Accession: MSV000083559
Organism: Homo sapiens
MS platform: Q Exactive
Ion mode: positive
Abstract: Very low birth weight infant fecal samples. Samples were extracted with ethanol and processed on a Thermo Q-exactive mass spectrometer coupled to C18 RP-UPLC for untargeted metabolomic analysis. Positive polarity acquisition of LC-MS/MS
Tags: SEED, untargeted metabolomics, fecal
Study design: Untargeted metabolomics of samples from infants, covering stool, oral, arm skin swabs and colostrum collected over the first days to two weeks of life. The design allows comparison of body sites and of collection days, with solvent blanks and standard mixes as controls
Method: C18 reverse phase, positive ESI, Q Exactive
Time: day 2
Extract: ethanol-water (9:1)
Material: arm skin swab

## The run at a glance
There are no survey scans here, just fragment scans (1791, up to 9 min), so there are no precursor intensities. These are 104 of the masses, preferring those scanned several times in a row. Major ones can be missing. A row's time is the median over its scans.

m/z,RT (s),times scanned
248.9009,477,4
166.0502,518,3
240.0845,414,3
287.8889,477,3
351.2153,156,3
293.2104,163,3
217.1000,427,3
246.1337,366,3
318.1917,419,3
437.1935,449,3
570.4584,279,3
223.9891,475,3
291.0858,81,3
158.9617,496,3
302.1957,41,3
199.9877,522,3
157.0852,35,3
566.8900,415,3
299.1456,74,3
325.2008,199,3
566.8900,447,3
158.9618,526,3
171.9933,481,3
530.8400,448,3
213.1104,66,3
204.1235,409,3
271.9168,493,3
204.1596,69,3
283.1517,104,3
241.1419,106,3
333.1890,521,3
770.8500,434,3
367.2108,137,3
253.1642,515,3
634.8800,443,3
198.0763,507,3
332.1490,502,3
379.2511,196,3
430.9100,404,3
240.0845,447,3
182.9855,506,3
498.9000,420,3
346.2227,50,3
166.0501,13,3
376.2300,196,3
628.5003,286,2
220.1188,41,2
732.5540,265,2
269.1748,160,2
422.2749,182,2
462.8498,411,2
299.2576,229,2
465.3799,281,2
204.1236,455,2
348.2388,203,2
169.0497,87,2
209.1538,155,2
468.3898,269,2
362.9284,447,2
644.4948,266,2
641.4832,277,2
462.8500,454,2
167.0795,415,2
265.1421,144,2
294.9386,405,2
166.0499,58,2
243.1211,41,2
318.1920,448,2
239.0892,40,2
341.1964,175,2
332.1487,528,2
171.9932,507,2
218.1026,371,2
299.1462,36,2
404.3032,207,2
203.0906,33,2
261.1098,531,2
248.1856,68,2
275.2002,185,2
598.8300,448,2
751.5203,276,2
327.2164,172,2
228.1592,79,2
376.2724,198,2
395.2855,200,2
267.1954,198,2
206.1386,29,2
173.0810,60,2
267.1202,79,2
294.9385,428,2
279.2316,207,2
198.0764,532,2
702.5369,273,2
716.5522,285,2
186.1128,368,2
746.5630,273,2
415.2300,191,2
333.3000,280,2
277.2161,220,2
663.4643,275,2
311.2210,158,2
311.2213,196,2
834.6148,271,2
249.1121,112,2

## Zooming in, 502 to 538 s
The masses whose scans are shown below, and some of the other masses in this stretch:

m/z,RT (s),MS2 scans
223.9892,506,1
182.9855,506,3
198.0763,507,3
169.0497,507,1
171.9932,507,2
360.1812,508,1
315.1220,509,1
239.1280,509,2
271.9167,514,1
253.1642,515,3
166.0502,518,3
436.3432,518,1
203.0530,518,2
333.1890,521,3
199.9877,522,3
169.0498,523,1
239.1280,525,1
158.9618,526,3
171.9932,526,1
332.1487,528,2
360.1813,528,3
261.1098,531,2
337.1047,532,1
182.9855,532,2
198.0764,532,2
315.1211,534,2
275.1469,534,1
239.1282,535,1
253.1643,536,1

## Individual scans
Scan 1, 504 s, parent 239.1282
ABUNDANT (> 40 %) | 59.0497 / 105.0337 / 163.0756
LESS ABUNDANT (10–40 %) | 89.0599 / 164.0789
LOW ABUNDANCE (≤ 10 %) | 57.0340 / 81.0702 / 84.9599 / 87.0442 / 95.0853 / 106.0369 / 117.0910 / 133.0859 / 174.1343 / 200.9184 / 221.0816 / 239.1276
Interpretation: Ion C13H19O4+, likely [M+H]+ of C13H18O4; structure open.
Assigned peaks: m/z 239.1276 C13H19O4+ precursor; m/z 163.0756 C10H11O2+ (loss of C3H8O2); m/z 105.0337 C7H5O+ (loss of C6H14O3); m/z 89.0599 C4H9O2+ (loss of C9H10O2); m/z 87.0442 C4H7O2+ (loss of C9H12O2); m/z 59.0497 C3H7O+ (loss of C10H12O3)
Candidates for C13H18O4 [M+H]+, with the chance of each: 0.14 2-[2-(2-methoxyethoxy)ethoxy]-1-phenylethanone, COCCOCCOCC(=O)c1ccccc1; 0.09 1-(2-hydroxypropoxy)propan-2-yl benzoate, CC(O)COCC(C)OC(=O)c1ccccc1; 0.77 not listed

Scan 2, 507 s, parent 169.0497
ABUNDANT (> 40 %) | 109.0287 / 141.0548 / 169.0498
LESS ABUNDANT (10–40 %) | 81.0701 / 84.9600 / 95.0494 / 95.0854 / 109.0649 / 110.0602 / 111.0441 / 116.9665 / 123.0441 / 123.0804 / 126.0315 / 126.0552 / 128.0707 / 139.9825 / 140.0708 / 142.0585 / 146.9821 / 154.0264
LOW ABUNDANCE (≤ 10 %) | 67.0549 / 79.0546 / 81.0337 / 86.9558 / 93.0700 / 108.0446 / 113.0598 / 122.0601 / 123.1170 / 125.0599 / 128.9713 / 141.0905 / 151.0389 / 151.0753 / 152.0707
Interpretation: The ion is C8H9O4+.
Assigned peaks: m/z 169.0498 C8H9O4+ precursor; m/z 154.0264 C7H6O4+•; m/z 151.0389 C8H7O3+ (loss of H2O); m/z 141.0548 C7H9O3+ (loss of CO); m/z 126.0315 C6H6O3+•; m/z 125.0599 C7H9O2+ (loss of CO2); m/z 123.0441 C7H7O2+ (loss of CH2O2); m/z 113.0598 C6H9O2+ (loss of C2O2); m/z 111.0441 C6H7O2+ (loss of C2H2O2); m/z 109.0287 C6H5O2+ (loss of C2H4O2); m/z 95.0494 C6H7O+ (loss of C2H2O3); m/z 81.0701 C6H9+ (loss of C2O4); m/z 81.0337 C5H5O+ (loss of C3H4O3); m/z 67.0549 C5H7+ (loss of C3H2O4)

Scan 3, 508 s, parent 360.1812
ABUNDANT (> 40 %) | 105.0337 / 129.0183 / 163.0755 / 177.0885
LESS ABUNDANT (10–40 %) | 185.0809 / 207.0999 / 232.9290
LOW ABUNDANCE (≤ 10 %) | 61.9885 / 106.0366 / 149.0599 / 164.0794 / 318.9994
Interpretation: Ion C20H26NO5+, likely [M+NH4]+ of C20H22O5; structure open. Class: Benzene and substituted derivatives.
Assigned peaks: m/z 185.0809 C9H13O4+ (loss of C11H13NO); m/z 163.0755 C10H11O2+ (loss of C10H15NO3); m/z 149.0599 C9H9O2+; m/z 129.0183 C5H5O4+; m/z 105.0337 C7H5O+

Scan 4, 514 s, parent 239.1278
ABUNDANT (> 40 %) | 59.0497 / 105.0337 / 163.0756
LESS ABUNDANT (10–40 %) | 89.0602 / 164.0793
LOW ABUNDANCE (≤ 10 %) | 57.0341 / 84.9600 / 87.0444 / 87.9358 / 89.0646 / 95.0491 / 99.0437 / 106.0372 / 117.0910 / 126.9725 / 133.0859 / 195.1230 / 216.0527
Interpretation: Ion C13H19O4+, likely [M+H]+ of C13H18O4; structure open.
Assigned peaks: m/z 163.0756 C10H11O2+ (loss of C3H8O2); m/z 133.0859 C6H13O3+ (loss of C7H6O); m/z 105.0337 C7H5O+ (loss of C6H14O3); m/z 89.0602 C4H9O2+ (loss of C9H10O2); m/z 59.0497 C3H7O+ (loss of C10H12O3)
Candidates for C13H18O4 [M+H]+, with the chance of each: 0.14 2-[2-(2-methoxyethoxy)ethoxy]-1-phenylethanone, COCCOCCOCC(=O)c1ccccc1; 0.09 1-(2-hydroxypropoxy)propan-2-yl benzoate, CC(O)COCC(C)OC(=O)c1ccccc1; 0.77 not listed

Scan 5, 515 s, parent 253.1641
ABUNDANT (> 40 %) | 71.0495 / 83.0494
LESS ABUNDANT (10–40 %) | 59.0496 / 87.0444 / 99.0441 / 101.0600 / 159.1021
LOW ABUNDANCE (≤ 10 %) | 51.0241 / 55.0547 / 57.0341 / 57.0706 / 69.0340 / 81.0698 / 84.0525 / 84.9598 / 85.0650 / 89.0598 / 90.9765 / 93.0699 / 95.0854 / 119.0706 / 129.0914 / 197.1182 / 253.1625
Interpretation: Ion C11H25O6+, likely [M+H]+ of C11H24O6; structure open.
Assigned peaks: m/z 253.1625 C11H25O6+ precursor; m/z 159.1021 C8H15O3+; m/z 129.0914 C7H13O2+; m/z 119.0706 C5H11O3+ (loss of C6H14O3); m/z 101.0600 C5H9O2+; m/z 99.0441 C5H7O2+; m/z 95.0854 C7H11+; m/z 93.0699 C7H9+; m/z 89.0598 C4H9O2+ (loss of C7H16O4); m/z 87.0444 C4H7O2+; m/z 85.0650 C5H9O+; m/z 83.0494 C5H7O+; m/z 81.0698 C6H9+; m/z 71.0495 C4H7O+; m/z 69.0340 C4H5O+; m/z 59.0496 C3H7O+ (loss of C8H18O5); m/z 57.0706 C4H9+ (loss of C7H16O6); m/z 57.0341 C3H5O+; m/z 55.0547 C4H7+
Candidates for C11H24O6 [M+H]+, with the chance of each: 0.15 CC(O)COCC(CO)(CO)COCC(C)O (in silico); 0.85 not listed

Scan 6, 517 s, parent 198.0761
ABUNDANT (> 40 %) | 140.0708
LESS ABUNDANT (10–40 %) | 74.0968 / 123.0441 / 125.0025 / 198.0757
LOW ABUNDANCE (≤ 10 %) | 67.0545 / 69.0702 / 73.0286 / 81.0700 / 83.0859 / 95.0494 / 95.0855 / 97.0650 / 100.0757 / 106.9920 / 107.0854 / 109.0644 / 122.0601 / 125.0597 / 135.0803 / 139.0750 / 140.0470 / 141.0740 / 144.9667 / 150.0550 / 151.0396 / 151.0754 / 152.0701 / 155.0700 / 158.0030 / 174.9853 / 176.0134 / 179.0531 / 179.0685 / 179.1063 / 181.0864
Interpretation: Ion C9H12NO4+, likely [M+H]+ of C9H11NO4; structure open.
Assigned peaks: m/z 198.0757 C9H12NO4+ precursor; m/z 151.0396 C8H7O3+ (loss of CH5NO); m/z 150.0550 C8H8NO2+ (loss of CH4O2); m/z 140.0708 C7H10NO2+ (loss of C2H2O2); m/z 123.0441 C7H7O2+ (loss of C2H5NO2); m/z 122.0601 C7H8NO+ (loss of C2H4O3); m/z 107.0854 C8H11+ (loss of CHNO4); m/z 100.0757 C5H10NO+ (loss of C4H2O3); m/z 95.0494 C6H7O+ (loss of C3H5NO3); m/z 81.0700 C6H9+ (loss of C3H3NO4)

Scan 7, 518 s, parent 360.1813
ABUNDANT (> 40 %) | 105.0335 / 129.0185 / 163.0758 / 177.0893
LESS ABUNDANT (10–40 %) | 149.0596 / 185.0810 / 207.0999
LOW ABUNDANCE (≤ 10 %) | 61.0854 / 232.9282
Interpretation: Ion C20H26NO5+, likely [M+NH4]+ of C20H22O5; structure open.
Assigned peaks: m/z 185.0810 C9H13O4+ (loss of C11H13NO); m/z 163.0758 C10H11O2+ (loss of C10H15NO3); m/z 149.0596 C9H9O2+; m/z 129.0185 C5H5O4+; m/z 105.0335 C7H5O+

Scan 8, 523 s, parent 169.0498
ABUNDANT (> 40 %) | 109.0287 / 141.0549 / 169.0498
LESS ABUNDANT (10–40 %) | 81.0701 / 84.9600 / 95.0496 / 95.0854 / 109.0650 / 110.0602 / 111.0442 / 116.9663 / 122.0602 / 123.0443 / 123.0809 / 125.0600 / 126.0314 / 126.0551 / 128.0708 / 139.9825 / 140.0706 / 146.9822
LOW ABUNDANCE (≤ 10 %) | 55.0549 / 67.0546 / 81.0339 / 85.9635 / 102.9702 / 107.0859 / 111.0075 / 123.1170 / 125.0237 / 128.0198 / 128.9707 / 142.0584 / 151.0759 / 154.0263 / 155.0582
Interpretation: The ion is C8H9O4+.
Assigned peaks: m/z 169.0498 C8H9O4+ precursor; m/z 141.0549 C7H9O3+ (loss of CO); m/z 126.0314 C6H6O3+•; m/z 125.0600 C7H9O2+ (loss of CO2); m/z 123.0443 C7H7O2+ (loss of CH2O2); m/z 111.0442 C6H7O2+ (loss of C2H2O2); m/z 109.0287 C6H5O2+ (loss of C2H4O2); m/z 95.0496 C6H7O+ (loss of C2H2O3); m/z 81.0701 C6H9+ (loss of C2O4)
Candidates for C8H8O4 [M+H]+, with the chance of each: 0.05 COC1=C(O)C=CC2(C=O)OC12; 0.03 (2,5-dihydroxy-4-methylphenyl) formate, Cc1cc(O)c(OC=O)cc1O; 0.03 2-hydroxy-5-methoxy-3-methylcyclohexa-2,5-diene-1,4-dione, COC1=CC(=O)C(O)=C(C)C1=O; 0.89 not listed

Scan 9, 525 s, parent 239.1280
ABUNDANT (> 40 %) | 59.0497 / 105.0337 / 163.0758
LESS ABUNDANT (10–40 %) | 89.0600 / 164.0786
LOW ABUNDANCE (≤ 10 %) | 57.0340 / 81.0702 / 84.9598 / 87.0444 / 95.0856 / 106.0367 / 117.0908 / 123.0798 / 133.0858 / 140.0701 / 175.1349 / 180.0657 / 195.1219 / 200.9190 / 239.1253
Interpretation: Ion C13H19O4+, likely [M+H]+ of C13H18O4; structure open.
Assigned peaks: m/z 239.1253 C13H19O4+ precursor; m/z 163.0758 C10H11O2+ (loss of C3H8O2); m/z 133.0858 C6H13O3+ (loss of C7H6O); m/z 105.0337 C7H5O+ (loss of C6H14O3); m/z 89.0600 C4H9O2+ (loss of C9H10O2); m/z 87.0444 C4H7O2+ (loss of C9H12O2); m/z 59.0497 C3H7O+ (loss of C10H12O3)
Candidates for C13H18O4 [M+H]+, with the chance of each: 0.14 2-[2-(2-methoxyethoxy)ethoxy]-1-phenylethanone, COCCOCCOCC(=O)c1ccccc1; 0.09 1-(2-hydroxypropoxy)propan-2-yl benzoate, CC(O)COCC(C)OC(=O)c1ccccc1; 0.77 not listed

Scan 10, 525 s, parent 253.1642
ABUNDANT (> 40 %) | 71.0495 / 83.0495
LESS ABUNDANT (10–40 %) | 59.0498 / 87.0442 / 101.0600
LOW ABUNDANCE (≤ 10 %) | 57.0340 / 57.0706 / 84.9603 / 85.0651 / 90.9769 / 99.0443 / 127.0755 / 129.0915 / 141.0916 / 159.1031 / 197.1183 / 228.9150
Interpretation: Ion C11H25O6+, likely [M+H]+ of C11H24O6; structure open.
Assigned peaks: m/z 141.0916 C8H13O2+; m/z 129.0915 C7H13O2+; m/z 127.0755 C7H11O2+; m/z 101.0600 C5H9O2+; m/z 99.0443 C5H7O2+; m/z 87.0442 C4H7O2+; m/z 85.0651 C5H9O+; m/z 83.0495 C5H7O+; m/z 71.0495 C4H7O+; m/z 59.0498 C3H7O+ (loss of C8H18O5); m/z 57.0706 C4H9+ (loss of C7H16O6); m/z 57.0340 C3H5O+
Candidates for C11H24O6 [M+H]+, with the chance of each: 0.15 CC(O)COCC(CO)(CO)COCC(C)O (in silico); 0.85 not listed

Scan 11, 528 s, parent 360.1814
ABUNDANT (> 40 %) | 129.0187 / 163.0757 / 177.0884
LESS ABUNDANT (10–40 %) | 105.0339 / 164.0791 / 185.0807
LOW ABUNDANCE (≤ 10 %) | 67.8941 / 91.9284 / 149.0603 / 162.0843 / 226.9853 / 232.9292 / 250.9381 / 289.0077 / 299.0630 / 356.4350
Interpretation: Ion C20H26NO5+, likely [M+NH4]+ of C20H22O5; structure open. Class: Benzene and substituted derivatives.
Assigned peaks: m/z 185.0807 C9H13O4+ (loss of C11H13NO); m/z 163.0757 C10H11O2+ (loss of C10H15NO3); m/z 149.0603 C9H9O2+; m/z 129.0187 C5H5O4+; m/z 105.0339 C7H5O+

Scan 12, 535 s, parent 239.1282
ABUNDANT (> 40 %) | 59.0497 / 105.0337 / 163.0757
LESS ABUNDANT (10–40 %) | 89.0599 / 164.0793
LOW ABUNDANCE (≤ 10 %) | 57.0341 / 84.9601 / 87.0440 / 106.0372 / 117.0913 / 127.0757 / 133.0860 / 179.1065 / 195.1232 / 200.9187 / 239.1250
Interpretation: Ion C13H19O4+, likely [M+H]+ of C13H18O4; structure open.
Assigned peaks: m/z 163.0757 C10H11O2+ (loss of C3H8O2); m/z 133.0860 C6H13O3+ (loss of C7H6O); m/z 117.0913 C6H13O2+ (loss of C7H6O2); m/z 105.0337 C7H5O+ (loss of C6H14O3); m/z 89.0599 C4H9O2+ (loss of C9H10O2); m/z 87.0440 C4H7O2+ (loss of C9H12O2); m/z 59.0497 C3H7O+ (loss of C10H12O3)
Candidates for C13H18O4 [M+H]+, with the chance of each: 0.14 2-[2-(2-methoxyethoxy)ethoxy]-1-phenylethanone, COCCOCCOCC(=O)c1ccccc1; 0.09 1-(2-hydroxypropoxy)propan-2-yl benzoate, CC(O)COCC(C)OC(=O)c1ccccc1; 0.77 not listed

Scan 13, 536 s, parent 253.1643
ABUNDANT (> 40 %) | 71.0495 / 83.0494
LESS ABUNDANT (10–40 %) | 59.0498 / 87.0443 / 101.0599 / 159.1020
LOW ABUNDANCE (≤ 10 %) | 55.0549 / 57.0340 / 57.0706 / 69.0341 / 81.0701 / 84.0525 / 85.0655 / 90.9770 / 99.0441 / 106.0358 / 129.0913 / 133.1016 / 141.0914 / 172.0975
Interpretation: Ion C11H25O6+, likely [M+H]+ of C11H24O6; structure open.
Assigned peaks: m/z 159.1020 C8H15O3+; m/z 141.0914 C8H13O2+; m/z 133.1016 C10H13+; m/z 129.0913 C7H13O2+; m/z 101.0599 C5H9O2+; m/z 99.0441 C5H7O2+; m/z 87.0443 C4H7O2+; m/z 85.0655 C5H9O+; m/z 83.0494 C5H7O+; m/z 71.0495 C4H7O+; m/z 69.0341 C4H5O+; m/z 59.0498 C3H7O+ (loss of C8H18O5); m/z 57.0706 C4H9+ (loss of C7H16O6); m/z 57.0340 C3H5O+
Candidates for C11H24O6 [M+H]+, with the chance of each: 0.15 CC(O)COCC(CO)(CO)COCC(C)O (in silico); 0.85 not listed

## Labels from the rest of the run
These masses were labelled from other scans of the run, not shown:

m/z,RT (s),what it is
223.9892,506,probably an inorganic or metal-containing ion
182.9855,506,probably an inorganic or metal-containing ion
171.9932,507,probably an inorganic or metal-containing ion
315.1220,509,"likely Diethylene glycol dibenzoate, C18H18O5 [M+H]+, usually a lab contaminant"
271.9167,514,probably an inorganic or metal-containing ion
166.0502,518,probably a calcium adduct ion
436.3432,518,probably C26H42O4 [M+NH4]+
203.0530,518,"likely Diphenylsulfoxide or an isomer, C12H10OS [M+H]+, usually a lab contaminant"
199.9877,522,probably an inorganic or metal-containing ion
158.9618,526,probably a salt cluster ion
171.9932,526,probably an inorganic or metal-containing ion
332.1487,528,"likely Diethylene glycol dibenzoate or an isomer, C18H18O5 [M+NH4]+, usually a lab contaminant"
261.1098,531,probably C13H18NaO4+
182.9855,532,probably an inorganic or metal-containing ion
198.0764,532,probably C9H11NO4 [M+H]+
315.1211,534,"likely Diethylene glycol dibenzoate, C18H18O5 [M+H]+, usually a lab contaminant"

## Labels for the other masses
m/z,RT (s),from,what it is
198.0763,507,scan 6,probably C9H11NO4 [M+H]+
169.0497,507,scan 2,C8H9O4+
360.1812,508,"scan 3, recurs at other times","probably C20H22O5 [M+NH4]+ (perhaps background, or a peak's tail)"
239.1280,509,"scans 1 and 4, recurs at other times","probably C13H18O4 [M+H]+ (perhaps background, or a peak's tail)"
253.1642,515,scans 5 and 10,probably C11H24O6 [M+H]+
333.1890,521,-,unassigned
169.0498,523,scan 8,C8H9O4+
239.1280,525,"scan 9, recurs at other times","probably C13H18O4 [M+H]+ (perhaps background, or a peak's tail)"
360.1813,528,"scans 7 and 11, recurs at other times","probably C20H22O5 [M+NH4]+ (perhaps background, or a peak's tail)"
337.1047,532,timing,"probably [M+Na]+ of the molecule that gives 332.1487 (likely Diethylene glycol dibenzoate or an isomer), usually a lab contaminant"
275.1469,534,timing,probably [M+Na]+ of the molecule that gives 253.1643 (C11H24O6)
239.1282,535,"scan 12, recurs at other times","probably C13H18O4 [M+H]+ (perhaps background, or a peak's tail)"
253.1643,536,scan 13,probably C11H24O6 [M+H]+

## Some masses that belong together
- At 528 s, 2 masses probably come from one molecule, likely Diethylene glycol dibenzoate or an isomer (C18H18O5), usually a lab contaminant: 332.1487 [M+NH4]+ and 337.1047 [M+Na]+.
- At 536 s, 2 masses probably come from one molecule, C11H24O6: 253.1643 [M+H]+ and 275.1469 [M+Na]+.